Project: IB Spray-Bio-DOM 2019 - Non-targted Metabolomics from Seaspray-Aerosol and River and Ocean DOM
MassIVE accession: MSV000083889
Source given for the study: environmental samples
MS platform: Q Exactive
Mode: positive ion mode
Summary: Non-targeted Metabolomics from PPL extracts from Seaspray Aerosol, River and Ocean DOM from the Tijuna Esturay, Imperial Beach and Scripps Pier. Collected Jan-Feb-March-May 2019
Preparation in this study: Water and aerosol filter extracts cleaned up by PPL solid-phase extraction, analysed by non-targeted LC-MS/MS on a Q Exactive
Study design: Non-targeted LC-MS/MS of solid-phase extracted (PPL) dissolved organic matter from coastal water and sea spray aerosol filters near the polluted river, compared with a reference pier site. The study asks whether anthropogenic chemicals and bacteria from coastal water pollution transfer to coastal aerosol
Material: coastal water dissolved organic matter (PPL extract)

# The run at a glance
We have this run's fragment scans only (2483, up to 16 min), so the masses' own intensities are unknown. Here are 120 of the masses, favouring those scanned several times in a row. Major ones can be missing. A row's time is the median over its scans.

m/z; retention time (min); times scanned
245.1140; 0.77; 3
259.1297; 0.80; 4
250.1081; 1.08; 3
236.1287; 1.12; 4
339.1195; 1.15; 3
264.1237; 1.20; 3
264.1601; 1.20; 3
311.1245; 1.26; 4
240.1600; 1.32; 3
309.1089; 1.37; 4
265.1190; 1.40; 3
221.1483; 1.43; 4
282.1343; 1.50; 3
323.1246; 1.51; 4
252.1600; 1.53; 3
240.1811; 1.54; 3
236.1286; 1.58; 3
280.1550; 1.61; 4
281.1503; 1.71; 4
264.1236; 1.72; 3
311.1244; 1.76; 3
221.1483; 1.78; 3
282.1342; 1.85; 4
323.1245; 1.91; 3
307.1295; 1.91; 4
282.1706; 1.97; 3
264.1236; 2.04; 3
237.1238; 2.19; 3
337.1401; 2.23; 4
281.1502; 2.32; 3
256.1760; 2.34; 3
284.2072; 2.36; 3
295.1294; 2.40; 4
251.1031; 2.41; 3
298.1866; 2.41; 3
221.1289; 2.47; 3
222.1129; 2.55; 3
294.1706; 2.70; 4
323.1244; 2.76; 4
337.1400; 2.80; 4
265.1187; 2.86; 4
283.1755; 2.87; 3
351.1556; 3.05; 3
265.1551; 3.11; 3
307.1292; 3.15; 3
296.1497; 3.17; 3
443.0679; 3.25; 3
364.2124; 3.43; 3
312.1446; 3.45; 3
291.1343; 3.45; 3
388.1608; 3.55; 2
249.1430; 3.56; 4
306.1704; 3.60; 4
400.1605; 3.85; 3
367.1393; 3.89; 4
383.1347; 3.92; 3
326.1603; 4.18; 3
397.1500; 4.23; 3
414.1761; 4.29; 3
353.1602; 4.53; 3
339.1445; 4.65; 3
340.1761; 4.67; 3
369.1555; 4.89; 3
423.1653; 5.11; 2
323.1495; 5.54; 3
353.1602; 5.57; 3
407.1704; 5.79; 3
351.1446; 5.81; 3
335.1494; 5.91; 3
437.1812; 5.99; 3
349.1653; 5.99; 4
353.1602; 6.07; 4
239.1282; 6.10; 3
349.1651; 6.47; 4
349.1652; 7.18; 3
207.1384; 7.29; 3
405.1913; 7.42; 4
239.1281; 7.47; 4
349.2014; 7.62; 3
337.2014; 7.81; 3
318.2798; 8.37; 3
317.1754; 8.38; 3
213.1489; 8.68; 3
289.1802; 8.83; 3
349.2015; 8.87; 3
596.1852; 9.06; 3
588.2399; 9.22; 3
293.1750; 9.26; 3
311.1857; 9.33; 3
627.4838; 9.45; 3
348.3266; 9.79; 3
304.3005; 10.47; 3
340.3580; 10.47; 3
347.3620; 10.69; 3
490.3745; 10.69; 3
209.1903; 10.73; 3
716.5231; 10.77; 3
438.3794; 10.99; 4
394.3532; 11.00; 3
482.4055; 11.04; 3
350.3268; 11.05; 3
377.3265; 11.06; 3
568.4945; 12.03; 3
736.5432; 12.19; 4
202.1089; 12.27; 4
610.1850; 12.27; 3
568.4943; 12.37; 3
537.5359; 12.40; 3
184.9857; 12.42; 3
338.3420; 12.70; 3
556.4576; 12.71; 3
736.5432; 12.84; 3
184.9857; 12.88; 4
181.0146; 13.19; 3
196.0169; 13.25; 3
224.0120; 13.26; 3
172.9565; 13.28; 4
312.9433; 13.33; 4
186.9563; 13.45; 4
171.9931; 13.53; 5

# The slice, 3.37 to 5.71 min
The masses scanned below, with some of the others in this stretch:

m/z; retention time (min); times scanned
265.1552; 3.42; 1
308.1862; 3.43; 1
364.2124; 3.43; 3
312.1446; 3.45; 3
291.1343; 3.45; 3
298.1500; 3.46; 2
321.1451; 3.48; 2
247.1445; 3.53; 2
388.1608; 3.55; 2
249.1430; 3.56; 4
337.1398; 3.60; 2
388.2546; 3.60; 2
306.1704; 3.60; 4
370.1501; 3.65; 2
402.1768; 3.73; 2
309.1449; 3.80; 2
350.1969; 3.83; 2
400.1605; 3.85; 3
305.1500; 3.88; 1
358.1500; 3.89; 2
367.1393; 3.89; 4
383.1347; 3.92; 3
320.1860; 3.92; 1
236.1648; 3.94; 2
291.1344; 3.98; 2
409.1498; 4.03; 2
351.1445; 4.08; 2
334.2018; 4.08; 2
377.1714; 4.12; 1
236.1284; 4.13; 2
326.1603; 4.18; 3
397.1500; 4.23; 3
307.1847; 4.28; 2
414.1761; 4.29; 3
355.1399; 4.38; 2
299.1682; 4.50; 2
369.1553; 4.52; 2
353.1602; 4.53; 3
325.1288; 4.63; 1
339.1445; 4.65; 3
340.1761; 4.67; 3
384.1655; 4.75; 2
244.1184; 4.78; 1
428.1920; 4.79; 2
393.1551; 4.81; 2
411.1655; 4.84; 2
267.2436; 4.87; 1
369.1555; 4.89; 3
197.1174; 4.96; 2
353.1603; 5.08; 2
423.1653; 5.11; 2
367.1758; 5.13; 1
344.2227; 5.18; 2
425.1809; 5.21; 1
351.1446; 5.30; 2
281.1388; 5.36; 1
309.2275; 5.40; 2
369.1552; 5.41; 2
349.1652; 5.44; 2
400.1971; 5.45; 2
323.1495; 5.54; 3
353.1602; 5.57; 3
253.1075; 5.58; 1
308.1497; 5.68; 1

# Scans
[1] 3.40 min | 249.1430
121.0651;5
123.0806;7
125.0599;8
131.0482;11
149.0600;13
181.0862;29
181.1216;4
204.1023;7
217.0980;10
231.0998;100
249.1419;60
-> No formula scored well. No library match.

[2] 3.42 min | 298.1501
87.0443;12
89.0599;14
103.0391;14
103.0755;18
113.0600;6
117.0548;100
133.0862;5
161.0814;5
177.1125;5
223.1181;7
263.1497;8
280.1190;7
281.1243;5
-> Tentatively COC(=O)COCCOCCOCCOCC(=O)O (C11H20O8, [M+NH4]+). Likely class: Carboxylic acids and derivatives.
Chance of each structure for C11H20O8 [M+NH4]+:
COC(=O)COCCOCCOCCOCC(=O)O: 0.54
other: 0.46
Peak assignments:
281.1243 C11H21O8+ loss of NH3
223.1181 C9H19O6+ loss of C2H5NO2
177.1125 C8H17O4+ loss of C3H7NO4
161.0814 C7H13O4+ loss of C4H11NO4
133.0862 C6H13O3+ loss of C5H11NO5
117.0548 C5H9O3+ loss of C6H15NO5
113.0600 C6H9O2+
103.0755 C5H11O2+ loss of C6H13NO6
103.0391 C4H7O3+ loss of C7H17NO5
89.0599 C4H9O2+
87.0443 C4H7O2+

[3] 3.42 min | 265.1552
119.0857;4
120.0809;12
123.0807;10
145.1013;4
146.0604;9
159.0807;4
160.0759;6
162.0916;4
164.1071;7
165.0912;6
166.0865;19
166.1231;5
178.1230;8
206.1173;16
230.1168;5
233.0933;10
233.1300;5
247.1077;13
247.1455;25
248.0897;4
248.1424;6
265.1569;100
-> Neutral losses: H2O to 247.1455, CH4O to 233.1300. Formula candidates: C14H21N2O3+, score 0.90. If C14H21N2O3+: peaks explained: 247.1455 C14H19N2O2+, 206.1173 C12H16NO2+, 178.1230 C11H16NO+, 166.1231 C10H16NO+, 166.0865 C9H12NO2+, 165.0912 C10H13O2+, 164.1071 C10H14NO+, 162.0916 C10H12NO+, 160.0759 C10H10NO+, 159.0807 C11H11O+, 146.0604 C9H8NO+, 145.1013 C11H13+, 123.0807 C8H11O+, 120.0809 C8H10N+, 119.0857 C9H11+. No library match.

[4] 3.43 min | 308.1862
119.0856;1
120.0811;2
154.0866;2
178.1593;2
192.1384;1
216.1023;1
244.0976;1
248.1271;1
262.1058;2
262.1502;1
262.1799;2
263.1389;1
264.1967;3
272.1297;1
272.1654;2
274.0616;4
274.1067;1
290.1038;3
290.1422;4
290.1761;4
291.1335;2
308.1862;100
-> Composition C17H26NO4+; not identified further. This scan alone may not settle the call.
Peak assignments:
308.1862 precursor
290.1761 C17H24NO3+ loss of H2O
272.1654 C17H22NO2+ loss of 2 H2O
264.1967 C16H26NO2+ loss of CO2
262.1799 C16H24NO2+ loss of CH2O2
192.1384 C12H18NO+ loss of C5H8O3
178.1593 C12H20N+ loss of C5H6O4
154.0866 C8H12NO2+ loss of C9H14O2
120.0811 C8H10N+ loss of C9H16O4
119.0856 C9H11+ loss of C8H15NO4

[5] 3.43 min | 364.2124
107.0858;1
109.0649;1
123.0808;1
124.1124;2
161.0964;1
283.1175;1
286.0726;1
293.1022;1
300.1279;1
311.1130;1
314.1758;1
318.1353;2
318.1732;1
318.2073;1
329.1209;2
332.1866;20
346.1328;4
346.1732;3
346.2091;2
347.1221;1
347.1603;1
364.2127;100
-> Likely formula C20H29NO5 ([M+H]+, ion C20H30NO5+).
Peak assignments:
364.2127 precursor
332.1866 C19H26NO4+ loss of CH4O
318.2073 C19H28NO3+ loss of CH2O2
314.1758 C19H24NO3+
161.0964 C11H13O+
124.1124 C8H14N+
123.0808 C8H11O+
109.0649 C7H9O+
107.0858 C8H11+

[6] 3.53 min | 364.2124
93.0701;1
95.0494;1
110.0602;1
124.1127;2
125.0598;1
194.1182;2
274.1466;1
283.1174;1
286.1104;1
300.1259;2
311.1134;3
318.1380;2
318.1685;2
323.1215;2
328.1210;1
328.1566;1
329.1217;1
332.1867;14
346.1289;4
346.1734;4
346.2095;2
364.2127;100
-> Likely formula C20H29NO5 ([M+H]+, ion C20H30NO5+).

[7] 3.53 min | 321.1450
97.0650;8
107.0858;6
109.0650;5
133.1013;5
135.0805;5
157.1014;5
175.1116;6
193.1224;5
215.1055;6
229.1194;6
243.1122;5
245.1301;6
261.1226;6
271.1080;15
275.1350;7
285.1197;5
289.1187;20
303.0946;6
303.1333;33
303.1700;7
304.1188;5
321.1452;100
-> Composition C16H21N2O5+; not identified further.
Peak assignments:
321.1452 precursor
304.1188 C16H18NO5+ loss of NH3
289.1187 C15H17N2O4+ loss of CH4O
271.1080 C15H15N2O3+
229.1194 C10H17N2O4+ loss of C6H4O
193.1224 C12H17O2+ loss of C4H4N2O3
175.1116 C12H15O+ loss of C4H6N2O4
157.1014 C12H13+ loss of C4H8N2O5
135.0805 C9H11O+ loss of C7H10N2O4
133.1013 C10H13+ loss of C6H8N2O5
109.0650 C7H9O+
107.0858 C8H11+
97.0650 C6H9O+

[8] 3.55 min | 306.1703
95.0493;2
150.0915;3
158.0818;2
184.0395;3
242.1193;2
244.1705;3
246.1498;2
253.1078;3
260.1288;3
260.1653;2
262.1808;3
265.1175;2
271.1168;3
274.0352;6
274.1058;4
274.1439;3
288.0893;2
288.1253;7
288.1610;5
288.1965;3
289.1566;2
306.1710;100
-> Likely formula C17H23NO4 ([M+H]+, ion C17H24NO4+).

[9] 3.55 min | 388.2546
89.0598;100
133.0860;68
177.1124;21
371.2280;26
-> Tentatively Octaethylene glycol, OCCOCCOCCOCCOCCOCCOCCOCCO (C16H34O9, [M+NH4]+). Likely class: Organooxygen compounds.
Chance of each structure for C16H34O9 [M+NH4]+:
Octaethylene glycol, OCCOCCOCCOCCOCCOCCOCCOCCO: 0.60
other: 0.40
Peak assignments:
371.2280 C16H35O9+ loss of NH3
177.1124 C8H17O4+
133.0860 C6H13O3+
89.0598 C4H9O2+

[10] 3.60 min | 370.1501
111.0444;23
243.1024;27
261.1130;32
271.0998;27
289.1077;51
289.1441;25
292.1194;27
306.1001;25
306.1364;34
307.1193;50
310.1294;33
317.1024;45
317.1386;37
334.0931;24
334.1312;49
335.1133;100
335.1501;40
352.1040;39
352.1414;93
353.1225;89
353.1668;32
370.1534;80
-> Neutral losses: NH3 to 353.1225, H2O + NH3 to 335.1133, C2H4O2 to 310.1294. By mass alone: 111.0444 C6H7O2+. No formula scored well. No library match.

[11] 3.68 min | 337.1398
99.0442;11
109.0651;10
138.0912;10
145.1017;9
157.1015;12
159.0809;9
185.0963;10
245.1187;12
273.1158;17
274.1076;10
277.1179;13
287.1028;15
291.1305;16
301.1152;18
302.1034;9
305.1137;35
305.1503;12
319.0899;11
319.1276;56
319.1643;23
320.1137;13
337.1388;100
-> Composition C16H21N2O6+; not identified further.
Peak assignments:
337.1388 precursor
320.1137 C16H18NO6+ loss of NH3
305.1137 C15H17N2O5+ loss of CH4O
302.1034 C16H16NO5+ loss of H2O + NH3
287.1028 C15H15N2O4+
277.1179 C14H17N2O4+ loss of C2H4O2
274.1076 C15H16NO4+ loss of CH5NO2
245.1187 C15H17O3+ loss of CH4N2O3
185.0963 C13H13O+ loss of C3H8N2O5
159.0809 C11H11O+ loss of C5H10N2O5
157.1015 C12H13+ loss of C4H8N2O6
145.1017 C11H13+ loss of C5H8N2O6
138.0912 C8H12NO+ loss of C8H9NO5
109.0651 C7H9O+
99.0442 C5H7O2+

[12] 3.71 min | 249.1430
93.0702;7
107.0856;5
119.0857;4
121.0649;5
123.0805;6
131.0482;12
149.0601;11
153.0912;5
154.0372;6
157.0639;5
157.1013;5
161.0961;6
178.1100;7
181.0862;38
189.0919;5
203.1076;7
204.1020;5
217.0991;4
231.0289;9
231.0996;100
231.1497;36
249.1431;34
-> By mass alone: 157.1013 C12H13+, 107.0856 C8H11+, 93.0702 C7H9+. No formula scored well. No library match.

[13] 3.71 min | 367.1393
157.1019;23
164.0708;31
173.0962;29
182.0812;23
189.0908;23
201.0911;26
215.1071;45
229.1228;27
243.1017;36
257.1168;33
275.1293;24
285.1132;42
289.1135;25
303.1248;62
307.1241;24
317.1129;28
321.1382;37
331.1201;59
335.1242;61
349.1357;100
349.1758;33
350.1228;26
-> Likely formula C18H22O8 ([M+H]+, ion C18H23O8+).

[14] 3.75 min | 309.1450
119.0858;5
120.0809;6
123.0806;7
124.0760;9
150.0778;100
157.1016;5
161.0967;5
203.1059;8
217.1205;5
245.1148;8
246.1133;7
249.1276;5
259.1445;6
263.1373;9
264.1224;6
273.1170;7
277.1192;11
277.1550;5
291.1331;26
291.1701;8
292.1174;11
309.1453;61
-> Composition C15H21N2O5+; not identified further. This scan alone may not settle the call.

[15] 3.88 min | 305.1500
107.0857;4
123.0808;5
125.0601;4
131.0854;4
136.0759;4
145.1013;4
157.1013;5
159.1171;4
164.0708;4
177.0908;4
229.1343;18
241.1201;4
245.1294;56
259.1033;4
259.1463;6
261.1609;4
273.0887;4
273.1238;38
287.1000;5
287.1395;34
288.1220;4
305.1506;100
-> Composition C16H21N2O4+; not identified further.
Peak assignments:
305.1506 precursor
287.1395 C16H19N2O3+ loss of H2O
273.1238 C15H17N2O3+ loss of CH4O
261.1609 C15H21N2O2+ loss of CO2
245.1294 C14H17N2O2+ loss of C2H4O2
229.1343 C14H17N2O+ loss of C2H4O3
177.0908 C11H13O2+ loss of C5H8N2O2
164.0708 C9H10NO2+ loss of C7H11NO2
159.1171 C12H15+ loss of C4H6N2O4
157.1013 C12H13+ loss of C4H8N2O4
145.1013 C11H13+ loss of C5H8N2O4
136.0759 C8H10NO+ loss of C8H11NO3
131.0854 C10H11+ loss of C6H10N2O4
125.0601 C7H9O2+ loss of C9H12N2O2
123.0808 C8H11O+ loss of C8H10N2O3
107.0857 C8H11+ loss of C8H10N2O4

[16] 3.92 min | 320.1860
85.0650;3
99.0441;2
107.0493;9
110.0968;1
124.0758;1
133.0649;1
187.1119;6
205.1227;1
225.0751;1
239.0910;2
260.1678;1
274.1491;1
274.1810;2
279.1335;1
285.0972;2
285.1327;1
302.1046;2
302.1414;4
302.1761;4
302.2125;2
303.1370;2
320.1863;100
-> Composition C18H26NO4+; not identified further.
Peak assignments:
320.1863 precursor
302.1761 C18H24NO3+ loss of H2O
274.1810 C17H24NO2+ loss of CH2O2
205.1227 C13H17O2+ loss of C5H9NO2
187.1119 C13H15O+ loss of C5H11NO3
133.0649 C9H9O+ loss of C9H17NO3
124.0758 C7H10NO+ loss of C11H16O3
110.0968 C7H12N+
107.0493 C7H7O+
99.0441 C5H7O2+
85.0650 C5H9O+

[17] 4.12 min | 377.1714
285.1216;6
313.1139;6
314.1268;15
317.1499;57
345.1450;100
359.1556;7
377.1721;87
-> Likely formula C19H24N2O6 ([M+H]+, ion C19H25N2O6+).
Peak assignments:
377.1721 precursor
345.1450 C18H21N2O5+ loss of CH4O
317.1499 C17H21N2O4+ loss of C2H4O2
314.1268 C17H18N2O4+•

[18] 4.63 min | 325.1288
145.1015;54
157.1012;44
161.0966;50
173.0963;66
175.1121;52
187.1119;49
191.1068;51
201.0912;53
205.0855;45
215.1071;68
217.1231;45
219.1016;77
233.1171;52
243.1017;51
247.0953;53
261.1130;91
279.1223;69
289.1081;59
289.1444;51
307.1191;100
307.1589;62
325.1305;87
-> Likely formula C16H20O7 ([M+H]+, ion C16H21O7+).
Peak assignments:
325.1305 precursor
307.1191 C16H19O6+ loss of H2O
289.1081 C16H17O5+ loss of 2 H2O
279.1223 C15H19O5+ loss of CH2O2
261.1130 C15H17O4+ loss of CH2O2 + H2O
243.1017 C15H15O3+
233.1171 C14H17O3+ loss of C2H4O4
219.1016 C13H15O3+ loss of C3H6O4
217.1231 C14H17O2+ loss of C2H4O5
215.1071 C14H15O2+ loss of C2H6O5
205.0855 C12H13O3+ loss of C4H8O4
201.0912 C13H13O2+ loss of C3H8O5
191.1068 C12H15O2+ loss of C4H6O5
187.1119 C13H15O+ loss of C3H6O6
175.1121 C12H15O+ loss of C4H6O6
173.0963 C12H13O+ loss of C4H8O6
161.0966 C11H13O+ loss of C5H8O6
157.1012 C12H13+ loss of C4H8O7
145.1015 C11H13+ loss of C5H8O7

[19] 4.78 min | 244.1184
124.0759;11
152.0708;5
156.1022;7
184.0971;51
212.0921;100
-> Composition C11H18NO5+; not identified further. Likely class: Carboxylic acids and derivatives.
Peak assignments:
212.0921 C10H14NO4+ loss of CH4O
184.0971 C9H14NO3+ loss of C2H4O2
156.1022 C8H14NO2+ loss of C3H4O3
152.0708 C8H10NO2+ loss of C3H8O3
124.0759 C7H10NO+ loss of C4H8O4

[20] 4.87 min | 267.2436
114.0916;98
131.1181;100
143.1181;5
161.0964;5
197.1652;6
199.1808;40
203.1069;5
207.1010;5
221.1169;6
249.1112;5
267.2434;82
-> Likely formula C16H30N2O ([M+H]+, ion C16H31N2O+).
Peak assignments:
267.2434 precursor
199.1808 C11H23N2O+ loss of C5H8
197.1652 C11H21N2O+ loss of C5H10
143.1181 C7H15N2O+ loss of C9H16
131.1181 C6H15N2O+ loss of C10H16
114.0916 C6H12NO+ loss of C10H19N

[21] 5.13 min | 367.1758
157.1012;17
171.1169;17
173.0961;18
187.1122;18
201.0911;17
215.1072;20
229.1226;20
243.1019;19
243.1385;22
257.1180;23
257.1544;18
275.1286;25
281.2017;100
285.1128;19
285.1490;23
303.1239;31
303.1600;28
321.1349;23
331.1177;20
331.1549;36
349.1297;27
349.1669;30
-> Likely formula C19H26O7 ([M+H]+, ion C19H27O7+).
Peak assignments:
331.1549 C19H23O5+ loss of 2 H2O
321.1349 C17H21O6+ loss of C2H6O
303.1600 C18H23O4+ loss of CH2O2 + H2O
303.1239 C17H19O5+
285.1490 C18H21O3+
285.1128 C17H17O4+
275.1286 C16H19O4+ loss of C3H8O3
257.1544 C17H21O2+ loss of C2H6O5
257.1180 C16H17O3+
243.1385 C16H19O2+ loss of C3H8O5
229.1226 C15H17O2+ loss of C4H10O5
215.1072 C14H15O2+ loss of C5H12O5
201.0911 C13H13O2+ loss of C6H14O5
187.1122 C13H15O+ loss of C6H12O6
173.0961 C12H13O+ loss of C7H14O6
171.1169 C13H15+ loss of C6H12O7
157.1012 C12H13+

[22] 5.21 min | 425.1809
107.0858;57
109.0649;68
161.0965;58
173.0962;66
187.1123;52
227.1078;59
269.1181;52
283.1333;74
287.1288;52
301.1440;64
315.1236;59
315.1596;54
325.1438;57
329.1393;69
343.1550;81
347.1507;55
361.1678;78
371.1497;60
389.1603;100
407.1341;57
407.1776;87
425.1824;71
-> Composition C21H29O9+; not identified further. Likely class: Prenol lipids.
Peak assignments:
425.1824 precursor
389.1603 C21H25O7+ loss of 2 H2O
371.1497 C21H23O6+ loss of 3 H2O
347.1507 C19H23O6+ loss of C2H6O3
343.1550 C20H23O5+
329.1393 C19H21O5+
325.1438 C20H21O4+
315.1596 C19H23O4+ loss of C2H6O5
315.1236 C18H19O5+
301.1440 C18H21O4+ loss of C3H8O5
287.1288 C17H19O4+ loss of C4H10O5
283.1333 C18H19O3+
227.1078 C15H15O2+ loss of C6H14O7
187.1123 C13H15O+
173.0962 C12H13O+
161.0965 C11H13O+
109.0649 C7H9O+
107.0858 C8H11+

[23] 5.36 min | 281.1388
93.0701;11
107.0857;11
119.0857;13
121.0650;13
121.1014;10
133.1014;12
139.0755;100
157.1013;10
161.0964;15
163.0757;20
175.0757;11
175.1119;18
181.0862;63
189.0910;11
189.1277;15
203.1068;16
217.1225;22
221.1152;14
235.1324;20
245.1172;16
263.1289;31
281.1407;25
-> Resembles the [M+H-H2O]+ spectrum of artemisinin (CC1CCC2C(C)C(=O)OC3OC4(C)CCC1C32OO4, m/z 265.1434); the precursor differs by +O. Ion formula C15H21O5+. The link is tentative.
Peak assignments:
281.1407 precursor
263.1289 C15H19O4+ loss of H2O
245.1172 C15H17O3+ loss of 2 H2O
235.1324 C14H19O3+ loss of CH2O2
217.1225 C14H17O2+ loss of CH2O2 + H2O
203.1068 C13H15O2+ loss of C2H6O3
189.1277 C13H17O+ loss of C2H4O4
189.0910 C12H13O2+ loss of C3H8O3
181.0862 C10H13O3+ loss of C5H8O2
175.1119 C12H15O+ loss of C3H6O4
175.0757 C11H11O2+ loss of C4H10O3
163.0757 C10H11O2+ loss of C5H10O3
161.0964 C11H13O+ loss of C4H8O4
139.0755 C8H11O2+ loss of C7H10O3
133.1014 C10H13+ loss of C5H8O5
121.1014 C9H13+ loss of C6H8O5
121.0650 C8H9O+ loss of C7H12O4
119.0857 C9H11+ loss of C6H10O5
107.0857 C8H11+ loss of C7H10O5
93.0701 C7H9+ loss of C8H12O5

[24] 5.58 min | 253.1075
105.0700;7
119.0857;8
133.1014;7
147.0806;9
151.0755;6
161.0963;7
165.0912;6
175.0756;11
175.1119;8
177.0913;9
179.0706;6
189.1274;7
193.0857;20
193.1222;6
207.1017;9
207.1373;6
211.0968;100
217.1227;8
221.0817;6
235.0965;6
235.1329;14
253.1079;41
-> Composition C13H17O5+; not identified further.
Peak assignments:
253.1079 precursor
235.0965 C13H15O4+ loss of H2O
221.0817 C12H13O4+ loss of CH4O
211.0968 C11H15O4+ loss of C2H2O
207.1017 C12H15O3+ loss of CH2O2
193.0857 C11H13O3+ loss of C2H4O2
179.0706 C10H11O3+ loss of C3H6O2
177.0913 C11H13O2+ loss of C2H4O3
175.1119 C12H15O+ loss of CH2O4
175.0756 C11H11O2+ loss of C2H6O3
165.0912 C10H13O2+ loss of C3H4O3
161.0963 C11H13O+ loss of C2H4O4
151.0755 C9H11O2+ loss of C4H6O3
147.0806 C10H11O+ loss of C3H6O4
133.1014 C10H13+ loss of C3H4O5
119.0857 C9H11+ loss of C4H6O5
105.0700 C8H9+ loss of C5H8O5

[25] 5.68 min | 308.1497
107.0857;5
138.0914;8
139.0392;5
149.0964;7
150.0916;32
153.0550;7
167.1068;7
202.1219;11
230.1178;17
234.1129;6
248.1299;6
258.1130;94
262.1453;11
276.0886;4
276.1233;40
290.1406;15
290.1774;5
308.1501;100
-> Likely formula C16H21NO5 ([M+H]+, ion C16H22NO5+).
Peak assignments:
308.1501 precursor
276.1233 C15H18NO4+ loss of CH4O
258.1130 C15H16NO3+
234.1129 C13H16NO3+ loss of C3H6O2
230.1178 C14H16NO2+ loss of C2H6O3
167.1068 C10H15O2+ loss of C6H7NO3
153.0550 C8H9O3+ loss of C8H13NO2
150.0916 C9H12NO+ loss of C7H10O4
149.0964 C10H13O+ loss of C6H9NO4
139.0392 C7H7O3+ loss of C9H15NO2
138.0914 C8H12NO+ loss of C8H10O4
107.0857 C8H11+

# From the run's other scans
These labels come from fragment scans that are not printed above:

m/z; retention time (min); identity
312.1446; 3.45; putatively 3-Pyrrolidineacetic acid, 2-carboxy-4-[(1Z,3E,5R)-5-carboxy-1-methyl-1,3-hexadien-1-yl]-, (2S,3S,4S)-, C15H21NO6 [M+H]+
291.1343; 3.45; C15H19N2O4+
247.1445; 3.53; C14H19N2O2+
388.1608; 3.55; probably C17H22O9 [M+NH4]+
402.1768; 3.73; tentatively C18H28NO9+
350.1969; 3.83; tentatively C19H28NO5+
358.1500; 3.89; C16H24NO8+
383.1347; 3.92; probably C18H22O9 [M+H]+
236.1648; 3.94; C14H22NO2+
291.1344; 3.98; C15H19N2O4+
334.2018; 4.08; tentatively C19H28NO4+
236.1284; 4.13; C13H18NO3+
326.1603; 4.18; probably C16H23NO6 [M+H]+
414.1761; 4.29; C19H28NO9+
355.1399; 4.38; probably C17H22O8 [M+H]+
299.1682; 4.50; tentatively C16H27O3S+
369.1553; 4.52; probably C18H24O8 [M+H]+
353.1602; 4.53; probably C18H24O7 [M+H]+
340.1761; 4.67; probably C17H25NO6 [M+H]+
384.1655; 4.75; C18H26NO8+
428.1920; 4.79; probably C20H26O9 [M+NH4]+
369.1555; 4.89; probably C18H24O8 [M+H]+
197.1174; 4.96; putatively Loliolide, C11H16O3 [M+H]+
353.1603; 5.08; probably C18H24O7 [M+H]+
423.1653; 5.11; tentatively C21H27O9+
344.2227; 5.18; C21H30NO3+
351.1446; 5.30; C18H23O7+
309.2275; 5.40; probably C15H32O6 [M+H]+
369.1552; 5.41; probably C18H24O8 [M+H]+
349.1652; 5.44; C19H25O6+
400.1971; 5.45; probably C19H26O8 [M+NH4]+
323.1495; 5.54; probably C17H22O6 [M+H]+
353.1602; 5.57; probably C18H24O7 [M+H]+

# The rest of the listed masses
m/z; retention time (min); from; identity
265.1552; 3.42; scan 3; not assigned
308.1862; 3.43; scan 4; probably C17H26NO4+
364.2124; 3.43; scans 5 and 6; probably C20H29NO5 [M+H]+
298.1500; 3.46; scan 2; tentatively COC(=O)COCCOCCOCCOCC(=O)O, C11H20O8 [M+NH4]+, usually a lab contaminant
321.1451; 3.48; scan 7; C16H21N2O5+
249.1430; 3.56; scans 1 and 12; not assigned
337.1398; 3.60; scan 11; C16H21N2O6+
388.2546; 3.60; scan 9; tentatively Octaethylene glycol, C16H34O9 [M+NH4]+, usually a lab contaminant
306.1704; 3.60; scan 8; probably C17H23NO4 [M+H]+
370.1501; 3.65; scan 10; not assigned
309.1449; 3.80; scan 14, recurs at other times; probably C15H21N2O5+ (perhaps background, or a peak's tail)
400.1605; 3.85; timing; probably [M+NH4]+ of the molecule that gives 383.1347 (C18H22O9)
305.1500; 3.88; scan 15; C16H21N2O4+
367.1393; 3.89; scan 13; probably C18H22O8 [M+H]+
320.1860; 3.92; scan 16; C18H26NO4+
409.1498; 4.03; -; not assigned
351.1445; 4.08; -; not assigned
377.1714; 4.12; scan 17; probably C19H24N2O6 [M+H]+
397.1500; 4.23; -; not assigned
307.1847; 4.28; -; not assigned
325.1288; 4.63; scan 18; probably C16H20O7 [M+H]+
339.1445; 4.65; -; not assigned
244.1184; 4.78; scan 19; C11H18NO5+
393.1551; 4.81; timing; probably [M+H-H2O]+ of the molecule that gives 428.1920 (C20H26O9)
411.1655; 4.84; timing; probably [M+H]+ of the molecule that gives 428.1920 (C20H26O9)
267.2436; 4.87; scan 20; probably C16H30N2O [M+H]+
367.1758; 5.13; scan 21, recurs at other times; probably C19H26O7 [M+H]+ (perhaps background, or a peak's tail)
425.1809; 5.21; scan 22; C21H29O9+
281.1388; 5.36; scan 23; C15H21O5+
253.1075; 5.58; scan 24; C13H17O5+
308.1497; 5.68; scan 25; probably C16H21NO5 [M+H]+

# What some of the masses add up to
- At 3.92 min, 2 masses probably come from one molecule, C18H22O9: 383.1347 [M+H]+ and 400.1605 [M+NH4]+.
- At 4.79 min, 3 masses probably come from one molecule, C20H26O9: 428.1920 [M+NH4]+, 411.1655 [M+H]+ and 393.1551 [M+H-H2O]+.